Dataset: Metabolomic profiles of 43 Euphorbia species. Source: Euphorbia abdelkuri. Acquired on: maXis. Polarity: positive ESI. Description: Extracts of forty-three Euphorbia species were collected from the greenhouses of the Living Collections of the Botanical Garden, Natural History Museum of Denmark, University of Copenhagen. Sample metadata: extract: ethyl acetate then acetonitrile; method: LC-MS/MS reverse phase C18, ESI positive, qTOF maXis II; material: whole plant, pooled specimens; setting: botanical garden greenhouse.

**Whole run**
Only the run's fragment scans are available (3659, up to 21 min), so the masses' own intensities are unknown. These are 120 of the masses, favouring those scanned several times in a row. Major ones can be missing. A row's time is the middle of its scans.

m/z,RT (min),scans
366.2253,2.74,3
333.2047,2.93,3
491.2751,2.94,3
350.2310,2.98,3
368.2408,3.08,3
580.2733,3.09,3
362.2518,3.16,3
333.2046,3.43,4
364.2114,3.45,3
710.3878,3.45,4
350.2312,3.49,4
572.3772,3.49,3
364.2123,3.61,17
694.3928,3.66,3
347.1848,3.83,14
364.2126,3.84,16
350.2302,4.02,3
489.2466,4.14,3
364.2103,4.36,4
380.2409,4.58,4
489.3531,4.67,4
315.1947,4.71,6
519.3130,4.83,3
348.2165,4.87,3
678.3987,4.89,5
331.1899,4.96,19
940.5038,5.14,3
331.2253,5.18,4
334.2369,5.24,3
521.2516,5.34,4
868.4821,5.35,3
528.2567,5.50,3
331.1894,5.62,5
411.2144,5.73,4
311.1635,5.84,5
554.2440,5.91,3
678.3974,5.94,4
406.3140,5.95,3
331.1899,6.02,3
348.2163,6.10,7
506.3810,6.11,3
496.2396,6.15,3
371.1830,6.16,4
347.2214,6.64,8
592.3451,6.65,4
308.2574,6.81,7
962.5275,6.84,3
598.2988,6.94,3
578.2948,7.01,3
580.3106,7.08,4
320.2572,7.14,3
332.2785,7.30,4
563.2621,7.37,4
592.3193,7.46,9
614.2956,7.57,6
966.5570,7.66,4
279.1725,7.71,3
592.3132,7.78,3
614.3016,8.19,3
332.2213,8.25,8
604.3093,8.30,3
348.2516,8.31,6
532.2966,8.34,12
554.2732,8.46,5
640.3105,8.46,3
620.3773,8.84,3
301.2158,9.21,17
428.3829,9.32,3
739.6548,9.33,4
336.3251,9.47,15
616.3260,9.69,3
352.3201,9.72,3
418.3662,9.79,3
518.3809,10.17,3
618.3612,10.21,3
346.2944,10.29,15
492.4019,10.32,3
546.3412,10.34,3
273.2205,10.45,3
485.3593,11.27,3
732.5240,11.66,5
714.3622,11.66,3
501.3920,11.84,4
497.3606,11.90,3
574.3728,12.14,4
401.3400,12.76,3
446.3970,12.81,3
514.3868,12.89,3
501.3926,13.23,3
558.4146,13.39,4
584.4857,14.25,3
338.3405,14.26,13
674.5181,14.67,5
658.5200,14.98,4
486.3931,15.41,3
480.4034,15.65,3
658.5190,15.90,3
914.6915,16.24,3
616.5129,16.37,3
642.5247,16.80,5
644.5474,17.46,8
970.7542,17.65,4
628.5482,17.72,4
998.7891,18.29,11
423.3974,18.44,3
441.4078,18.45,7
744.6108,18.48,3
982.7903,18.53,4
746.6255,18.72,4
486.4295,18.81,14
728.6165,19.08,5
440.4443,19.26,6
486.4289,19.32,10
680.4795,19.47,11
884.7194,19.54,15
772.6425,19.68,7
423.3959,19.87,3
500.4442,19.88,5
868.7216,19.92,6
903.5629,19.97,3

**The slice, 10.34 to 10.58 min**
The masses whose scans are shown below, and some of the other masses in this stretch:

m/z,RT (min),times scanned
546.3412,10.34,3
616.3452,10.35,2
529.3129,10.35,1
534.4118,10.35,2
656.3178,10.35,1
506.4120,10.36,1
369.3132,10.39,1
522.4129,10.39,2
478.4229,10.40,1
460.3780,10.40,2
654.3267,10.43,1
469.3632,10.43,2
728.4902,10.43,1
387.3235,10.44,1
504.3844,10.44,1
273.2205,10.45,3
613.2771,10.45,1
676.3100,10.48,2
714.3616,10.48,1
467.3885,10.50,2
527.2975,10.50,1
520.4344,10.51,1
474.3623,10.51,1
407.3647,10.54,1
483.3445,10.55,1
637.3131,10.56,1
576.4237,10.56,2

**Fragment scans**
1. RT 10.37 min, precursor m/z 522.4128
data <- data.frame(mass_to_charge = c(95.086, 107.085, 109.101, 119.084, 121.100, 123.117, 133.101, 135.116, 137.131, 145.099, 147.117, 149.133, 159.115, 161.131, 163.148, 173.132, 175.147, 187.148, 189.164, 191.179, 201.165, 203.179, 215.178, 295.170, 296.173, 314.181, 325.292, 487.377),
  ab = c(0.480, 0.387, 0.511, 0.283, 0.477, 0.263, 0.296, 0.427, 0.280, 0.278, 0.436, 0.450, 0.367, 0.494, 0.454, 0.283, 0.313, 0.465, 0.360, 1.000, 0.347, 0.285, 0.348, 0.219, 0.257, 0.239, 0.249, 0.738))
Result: Likely formula C31H52O5 ([M+NH4]+, ion C31H56NO5+). Confidence 0.98.
Fragment ions: 95.086 C7H11+; 107.085 C8H11+; 109.101 C8H13+; 119.084 C9H11+; 135.116 C10H15+; 137.131 C10H17+; 145.099 C11H13+; 159.115 C12H15+; 161.131 C12H17+; 173.132 C13H17+; 175.147 C13H19+; 187.148 C14H19+; 203.179 C15H23+; 215.178 C16H23+; 487.377 C31H51O4+ loss of H2O + NH3

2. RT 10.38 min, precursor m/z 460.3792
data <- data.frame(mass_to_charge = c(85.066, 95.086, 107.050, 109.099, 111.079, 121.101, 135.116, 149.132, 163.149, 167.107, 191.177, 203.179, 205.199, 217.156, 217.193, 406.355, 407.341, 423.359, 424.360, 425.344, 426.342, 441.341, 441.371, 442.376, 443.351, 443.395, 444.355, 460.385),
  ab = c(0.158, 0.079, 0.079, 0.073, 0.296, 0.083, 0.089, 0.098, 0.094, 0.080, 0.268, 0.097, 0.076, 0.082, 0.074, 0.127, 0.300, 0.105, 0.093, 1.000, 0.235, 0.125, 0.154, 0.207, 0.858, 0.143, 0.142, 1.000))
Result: Ranked ion formulas (unconfirmed): C26H54NO3S+, score 0.52. Assuming C26H54NO3S+: assigned ions: 443.351 C26H51O3S+, 425.344 C26H49O2S+, 217.193 C16H25+, 135.116 C10H15+, 111.079 C7H11O+, 95.086 C7H11+. Neutral losses: NH3 to 443.351.

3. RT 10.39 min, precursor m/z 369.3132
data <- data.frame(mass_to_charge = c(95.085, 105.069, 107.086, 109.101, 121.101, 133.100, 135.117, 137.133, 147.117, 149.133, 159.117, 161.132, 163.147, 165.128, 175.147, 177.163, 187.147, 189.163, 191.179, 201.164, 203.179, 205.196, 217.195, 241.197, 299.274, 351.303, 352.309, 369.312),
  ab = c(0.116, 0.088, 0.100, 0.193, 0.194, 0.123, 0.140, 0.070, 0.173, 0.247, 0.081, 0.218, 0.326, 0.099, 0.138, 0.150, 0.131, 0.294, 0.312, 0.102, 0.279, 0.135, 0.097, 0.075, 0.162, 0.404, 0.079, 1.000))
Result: Composition C26H41O+; not identified further. Confidence 1.00.
Fragment ions: 95.085 C7H11+; 105.069 C8H9+; 109.101 C8H13+; 133.100 C10H13+; 135.117 C10H15+; 161.132 C12H17+; 163.147 C12H19+; 175.147 C13H19+; 177.163 C13H21+; 187.147 C14H19+; 189.163 C14H21+; 351.303 C26H39+ loss of H2O; 352.309 C26H40+•; 369.312 C26H41O+ precursor

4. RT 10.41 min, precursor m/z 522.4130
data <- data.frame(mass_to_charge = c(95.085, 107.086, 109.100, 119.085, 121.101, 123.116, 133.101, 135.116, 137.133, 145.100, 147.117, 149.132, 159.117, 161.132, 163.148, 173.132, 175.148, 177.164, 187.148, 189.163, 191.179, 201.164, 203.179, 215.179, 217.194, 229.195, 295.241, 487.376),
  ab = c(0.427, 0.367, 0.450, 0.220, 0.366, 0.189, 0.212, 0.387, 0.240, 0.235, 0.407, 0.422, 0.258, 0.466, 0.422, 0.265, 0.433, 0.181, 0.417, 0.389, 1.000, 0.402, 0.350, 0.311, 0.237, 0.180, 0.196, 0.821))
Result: Likely formula C31H52O5 ([M+NH4]+, ion C31H56NO5+). Confidence 1.00.
Fragment ions: 95.085 C7H11+; 107.086 C8H11+; 109.100 C8H13+; 119.085 C9H11+; 123.116 C9H15+; 133.101 C10H13+; 135.116 C10H15+; 145.100 C11H13+; 147.117 C11H15+; 161.132 C12H17+; 175.148 C13H19+; 187.148 C14H19+; 189.163 C14H21+; 203.179 C15H23+; 215.179 C16H23+; 217.194 C16H25+; 229.195 C17H25+; 487.376 C31H51O4+ loss of H2O + NH3

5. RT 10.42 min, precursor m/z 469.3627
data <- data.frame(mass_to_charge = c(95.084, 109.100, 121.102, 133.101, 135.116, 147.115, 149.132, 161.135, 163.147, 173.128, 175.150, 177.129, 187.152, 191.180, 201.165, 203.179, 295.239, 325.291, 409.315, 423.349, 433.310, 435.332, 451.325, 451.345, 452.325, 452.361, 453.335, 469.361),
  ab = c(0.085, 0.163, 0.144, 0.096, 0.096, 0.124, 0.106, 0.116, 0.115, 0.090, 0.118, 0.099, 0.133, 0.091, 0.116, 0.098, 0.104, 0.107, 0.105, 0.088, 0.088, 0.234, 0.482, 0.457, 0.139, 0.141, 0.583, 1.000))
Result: By mass alone: 163.147 C12H19+, 147.115 C11H15+, 135.116 C10H15+, 133.101 C10H13+, 109.100 C8H13+.

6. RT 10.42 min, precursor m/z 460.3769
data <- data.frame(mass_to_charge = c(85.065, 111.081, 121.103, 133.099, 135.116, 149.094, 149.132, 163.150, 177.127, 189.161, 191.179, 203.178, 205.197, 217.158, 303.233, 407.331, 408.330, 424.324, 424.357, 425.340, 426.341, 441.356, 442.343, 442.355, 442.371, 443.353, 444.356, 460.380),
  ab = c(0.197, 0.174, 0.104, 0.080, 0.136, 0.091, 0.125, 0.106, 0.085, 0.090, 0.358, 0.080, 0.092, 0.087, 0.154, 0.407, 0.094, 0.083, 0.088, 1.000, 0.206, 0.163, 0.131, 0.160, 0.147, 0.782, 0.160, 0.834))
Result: Neutral losses: H2O + NH3 to 425.340. By mass alone: 135.116 C10H15+.

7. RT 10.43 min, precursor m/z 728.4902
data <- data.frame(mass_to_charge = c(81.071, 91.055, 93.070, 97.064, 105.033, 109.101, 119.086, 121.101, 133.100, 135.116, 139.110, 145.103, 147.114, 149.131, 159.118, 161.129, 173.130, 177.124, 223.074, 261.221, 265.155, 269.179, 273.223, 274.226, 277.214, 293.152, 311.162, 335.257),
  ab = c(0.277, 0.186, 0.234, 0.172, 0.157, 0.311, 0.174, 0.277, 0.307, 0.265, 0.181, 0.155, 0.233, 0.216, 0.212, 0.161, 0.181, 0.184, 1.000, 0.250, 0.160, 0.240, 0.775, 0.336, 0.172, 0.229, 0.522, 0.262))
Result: Ion formula probably C39H70NO11+.

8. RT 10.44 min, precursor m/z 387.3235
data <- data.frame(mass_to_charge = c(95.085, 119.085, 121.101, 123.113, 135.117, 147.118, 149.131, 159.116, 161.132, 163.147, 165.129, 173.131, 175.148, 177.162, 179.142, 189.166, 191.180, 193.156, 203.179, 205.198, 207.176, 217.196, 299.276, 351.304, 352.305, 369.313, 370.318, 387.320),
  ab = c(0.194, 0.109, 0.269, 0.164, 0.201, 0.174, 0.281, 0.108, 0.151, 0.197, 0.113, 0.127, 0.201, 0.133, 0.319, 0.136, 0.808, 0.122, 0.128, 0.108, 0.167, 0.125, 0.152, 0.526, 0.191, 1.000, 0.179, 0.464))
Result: Ion formula probably C26H43O2+. Another ion of the same compound would help confirm this. Confidence 0.54.
Fragment ions: 95.085 C7H11+; 119.085 C9H11+; 159.116 C12H15+; 161.132 C12H17+; 163.147 C12H19+; 173.131 C13H17+; 177.162 C13H21+; 179.142 C12H19O+; 351.304 C26H39+ loss of 2 H2O; 369.313 C26H41O+ loss of H2O; 387.320 C26H43O2+ precursor

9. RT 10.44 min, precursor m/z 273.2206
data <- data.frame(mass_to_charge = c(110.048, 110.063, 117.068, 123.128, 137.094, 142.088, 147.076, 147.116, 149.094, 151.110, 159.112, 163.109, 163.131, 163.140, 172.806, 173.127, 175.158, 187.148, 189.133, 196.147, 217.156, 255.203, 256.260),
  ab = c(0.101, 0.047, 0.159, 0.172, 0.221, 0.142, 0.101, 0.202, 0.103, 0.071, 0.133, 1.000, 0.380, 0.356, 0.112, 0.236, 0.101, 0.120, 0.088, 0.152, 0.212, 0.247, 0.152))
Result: By mass alone: 147.116 C11H15+.

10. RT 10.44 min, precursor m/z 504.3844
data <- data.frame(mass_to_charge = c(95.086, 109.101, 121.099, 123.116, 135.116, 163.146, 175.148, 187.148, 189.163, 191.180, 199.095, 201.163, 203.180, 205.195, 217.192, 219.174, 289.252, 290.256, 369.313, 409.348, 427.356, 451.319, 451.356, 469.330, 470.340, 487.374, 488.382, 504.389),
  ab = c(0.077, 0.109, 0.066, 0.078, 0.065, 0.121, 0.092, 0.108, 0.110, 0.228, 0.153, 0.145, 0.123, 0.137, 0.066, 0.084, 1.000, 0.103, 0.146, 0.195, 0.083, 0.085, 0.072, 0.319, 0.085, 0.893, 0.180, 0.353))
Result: By mass alone: 163.146 C12H19+, 135.116 C10H15+, 123.116 C9H15+, 109.101 C8H13+.

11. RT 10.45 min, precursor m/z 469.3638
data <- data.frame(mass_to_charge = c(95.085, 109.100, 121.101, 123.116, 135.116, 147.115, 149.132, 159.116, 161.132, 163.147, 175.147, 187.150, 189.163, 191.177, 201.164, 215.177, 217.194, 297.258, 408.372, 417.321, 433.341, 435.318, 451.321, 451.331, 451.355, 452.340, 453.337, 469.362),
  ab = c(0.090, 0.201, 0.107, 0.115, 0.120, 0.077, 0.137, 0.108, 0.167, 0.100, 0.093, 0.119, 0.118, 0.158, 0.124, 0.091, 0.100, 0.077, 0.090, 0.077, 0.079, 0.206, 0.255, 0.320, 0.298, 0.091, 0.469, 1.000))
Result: Composition C31H49O3+; not identified further.

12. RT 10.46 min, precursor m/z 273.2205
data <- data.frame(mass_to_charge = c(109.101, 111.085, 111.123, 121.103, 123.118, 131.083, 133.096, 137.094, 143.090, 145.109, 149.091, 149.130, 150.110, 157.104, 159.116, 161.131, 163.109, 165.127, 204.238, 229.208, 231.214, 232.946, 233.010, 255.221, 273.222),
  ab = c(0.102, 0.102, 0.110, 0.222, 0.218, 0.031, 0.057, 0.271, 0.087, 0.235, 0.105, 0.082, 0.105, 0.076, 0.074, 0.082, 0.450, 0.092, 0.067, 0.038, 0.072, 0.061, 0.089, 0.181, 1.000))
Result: By mass alone: 161.131 C12H17+, 159.116 C12H15+.

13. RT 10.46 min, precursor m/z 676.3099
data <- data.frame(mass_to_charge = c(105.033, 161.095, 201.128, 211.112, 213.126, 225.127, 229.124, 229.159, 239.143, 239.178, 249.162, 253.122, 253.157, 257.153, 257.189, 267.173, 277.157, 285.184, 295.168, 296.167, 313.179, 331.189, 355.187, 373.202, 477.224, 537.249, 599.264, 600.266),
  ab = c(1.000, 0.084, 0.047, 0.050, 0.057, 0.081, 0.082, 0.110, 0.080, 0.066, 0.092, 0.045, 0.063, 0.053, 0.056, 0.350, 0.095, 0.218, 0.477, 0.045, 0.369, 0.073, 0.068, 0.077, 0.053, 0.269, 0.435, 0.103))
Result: Composition C38H46NO10+; not identified further. Confidence 0.97.
Fragment ions: 105.033 C7H5O+; 161.095 C11H13O+; 213.126 C15H17O+; 239.178 C18H23+; 249.162 C19H21+; 253.157 C18H21O+; 257.153 C17H21O2+; 257.189 C18H25O+; 267.173 C19H23O+; 277.157 C20H21O+; 285.184 C19H25O2+; 295.168 C20H23O2+; 296.167 C12H26NO7+; 313.179 C20H25O3+; 331.189 C20H27O4+; 355.187 C22H27O4+; 477.224 C29H33O6+; 537.249 C34H35NO5+•

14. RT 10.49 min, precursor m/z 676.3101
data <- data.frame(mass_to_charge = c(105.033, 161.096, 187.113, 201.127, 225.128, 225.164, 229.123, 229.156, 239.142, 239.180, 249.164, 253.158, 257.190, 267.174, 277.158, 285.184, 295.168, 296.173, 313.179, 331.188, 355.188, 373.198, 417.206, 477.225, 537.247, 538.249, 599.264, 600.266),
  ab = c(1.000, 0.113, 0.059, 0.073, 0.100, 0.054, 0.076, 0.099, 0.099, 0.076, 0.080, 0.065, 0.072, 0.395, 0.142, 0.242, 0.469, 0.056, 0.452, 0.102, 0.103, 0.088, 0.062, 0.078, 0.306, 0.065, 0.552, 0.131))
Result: Composition C38H46NO10+; not identified further. Confidence 0.97.
Fragment ions: 105.033 C7H5O+; 201.127 C14H17O+; 229.156 C16H21O+; 239.142 C17H19O+; 253.158 C18H21O+; 277.158 C20H21O+; 285.184 C19H25O2+; 295.168 C20H23O2+; 313.179 C20H25O3+; 331.188 C20H27O4+; 355.188 C22H27O4+; 373.198 C22H29O5+; 477.225 C29H33O6+; 537.247 C34H35NO5+•

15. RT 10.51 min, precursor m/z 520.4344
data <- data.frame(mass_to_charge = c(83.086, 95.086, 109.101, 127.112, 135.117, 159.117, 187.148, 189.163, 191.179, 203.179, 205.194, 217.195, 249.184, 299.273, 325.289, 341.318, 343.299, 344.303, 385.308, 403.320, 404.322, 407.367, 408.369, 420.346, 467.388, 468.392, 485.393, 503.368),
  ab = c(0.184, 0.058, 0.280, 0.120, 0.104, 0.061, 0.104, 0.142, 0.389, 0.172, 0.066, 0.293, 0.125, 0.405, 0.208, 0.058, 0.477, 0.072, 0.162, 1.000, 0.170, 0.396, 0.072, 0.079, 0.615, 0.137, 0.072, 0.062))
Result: Ranked ion formulas (unconfirmed): C29H62NO4S+, score 0.11. By mass alone: 109.101 C8H13+.

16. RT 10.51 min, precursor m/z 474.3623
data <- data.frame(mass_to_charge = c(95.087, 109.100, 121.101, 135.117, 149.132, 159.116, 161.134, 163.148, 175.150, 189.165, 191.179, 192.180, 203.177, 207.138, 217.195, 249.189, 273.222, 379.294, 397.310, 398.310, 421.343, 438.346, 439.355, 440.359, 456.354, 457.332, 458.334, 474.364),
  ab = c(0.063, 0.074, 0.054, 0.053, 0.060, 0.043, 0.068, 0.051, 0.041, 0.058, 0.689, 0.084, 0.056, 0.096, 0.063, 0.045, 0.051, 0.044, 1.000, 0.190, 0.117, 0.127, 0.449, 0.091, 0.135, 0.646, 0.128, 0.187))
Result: By mass alone: 109.100 C8H13+.

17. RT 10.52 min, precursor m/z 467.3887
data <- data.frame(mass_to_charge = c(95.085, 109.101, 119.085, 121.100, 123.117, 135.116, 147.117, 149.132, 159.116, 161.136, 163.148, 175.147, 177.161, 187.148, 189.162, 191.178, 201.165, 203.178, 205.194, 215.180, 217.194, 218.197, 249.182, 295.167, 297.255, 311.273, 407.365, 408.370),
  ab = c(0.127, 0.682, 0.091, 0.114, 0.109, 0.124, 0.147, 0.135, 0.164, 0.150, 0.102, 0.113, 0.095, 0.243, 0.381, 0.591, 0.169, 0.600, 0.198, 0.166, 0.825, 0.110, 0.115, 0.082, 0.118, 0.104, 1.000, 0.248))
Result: By mass alone: 159.116 C12H15+, 135.116 C10H15+, 119.085 C9H11+, 109.101 C8H13+, 95.085 C7H11+.

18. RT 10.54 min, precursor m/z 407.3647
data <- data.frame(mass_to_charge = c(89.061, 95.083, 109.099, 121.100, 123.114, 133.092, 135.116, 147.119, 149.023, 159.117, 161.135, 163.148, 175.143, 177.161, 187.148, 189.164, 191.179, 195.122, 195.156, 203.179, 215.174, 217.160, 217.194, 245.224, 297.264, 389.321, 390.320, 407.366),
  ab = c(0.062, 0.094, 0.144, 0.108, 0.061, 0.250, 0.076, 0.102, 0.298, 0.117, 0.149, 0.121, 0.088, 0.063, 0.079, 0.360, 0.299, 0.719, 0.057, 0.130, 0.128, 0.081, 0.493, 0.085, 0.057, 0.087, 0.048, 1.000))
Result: Composition C30H47+; not identified further.

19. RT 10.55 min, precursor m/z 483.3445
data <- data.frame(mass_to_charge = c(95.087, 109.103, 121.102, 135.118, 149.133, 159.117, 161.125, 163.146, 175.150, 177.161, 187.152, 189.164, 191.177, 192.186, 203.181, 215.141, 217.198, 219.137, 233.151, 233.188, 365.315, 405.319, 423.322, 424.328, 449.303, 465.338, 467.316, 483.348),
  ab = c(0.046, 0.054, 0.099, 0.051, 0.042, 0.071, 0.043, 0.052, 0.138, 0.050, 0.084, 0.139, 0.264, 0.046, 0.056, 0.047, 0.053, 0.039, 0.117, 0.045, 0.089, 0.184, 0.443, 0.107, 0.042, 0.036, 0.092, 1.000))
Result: Neutral losses: C2H4O2 to 423.322. By mass alone: 163.146 C12H19+.

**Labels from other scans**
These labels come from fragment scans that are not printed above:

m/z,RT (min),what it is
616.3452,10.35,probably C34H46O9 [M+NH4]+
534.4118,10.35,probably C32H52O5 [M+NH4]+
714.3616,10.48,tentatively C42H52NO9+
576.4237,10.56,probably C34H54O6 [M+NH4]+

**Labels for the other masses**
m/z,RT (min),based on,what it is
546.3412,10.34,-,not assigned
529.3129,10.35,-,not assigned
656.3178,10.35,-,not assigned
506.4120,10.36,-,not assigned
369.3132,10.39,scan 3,C26H41O+
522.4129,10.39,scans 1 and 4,probably C31H52O5 [M+NH4]+
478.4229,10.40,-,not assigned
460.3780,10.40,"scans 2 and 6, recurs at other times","not assigned (perhaps background, or a peak's tail)"
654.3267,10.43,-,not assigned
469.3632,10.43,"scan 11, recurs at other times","probably C31H49O3+ (perhaps background, or a peak's tail)"
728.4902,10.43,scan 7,tentatively C39H70NO11+
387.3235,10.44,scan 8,tentatively C26H43O2+
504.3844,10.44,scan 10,not assigned
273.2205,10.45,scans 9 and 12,not assigned
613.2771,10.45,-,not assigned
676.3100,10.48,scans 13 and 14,C38H46NO10+
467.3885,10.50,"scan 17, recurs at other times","not assigned (perhaps background, or a peak's tail)"
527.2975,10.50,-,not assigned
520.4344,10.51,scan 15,not assigned
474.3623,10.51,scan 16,not assigned
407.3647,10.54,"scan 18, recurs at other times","probably C30H47+ (perhaps background, or a peak's tail)"
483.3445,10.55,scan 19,not assigned
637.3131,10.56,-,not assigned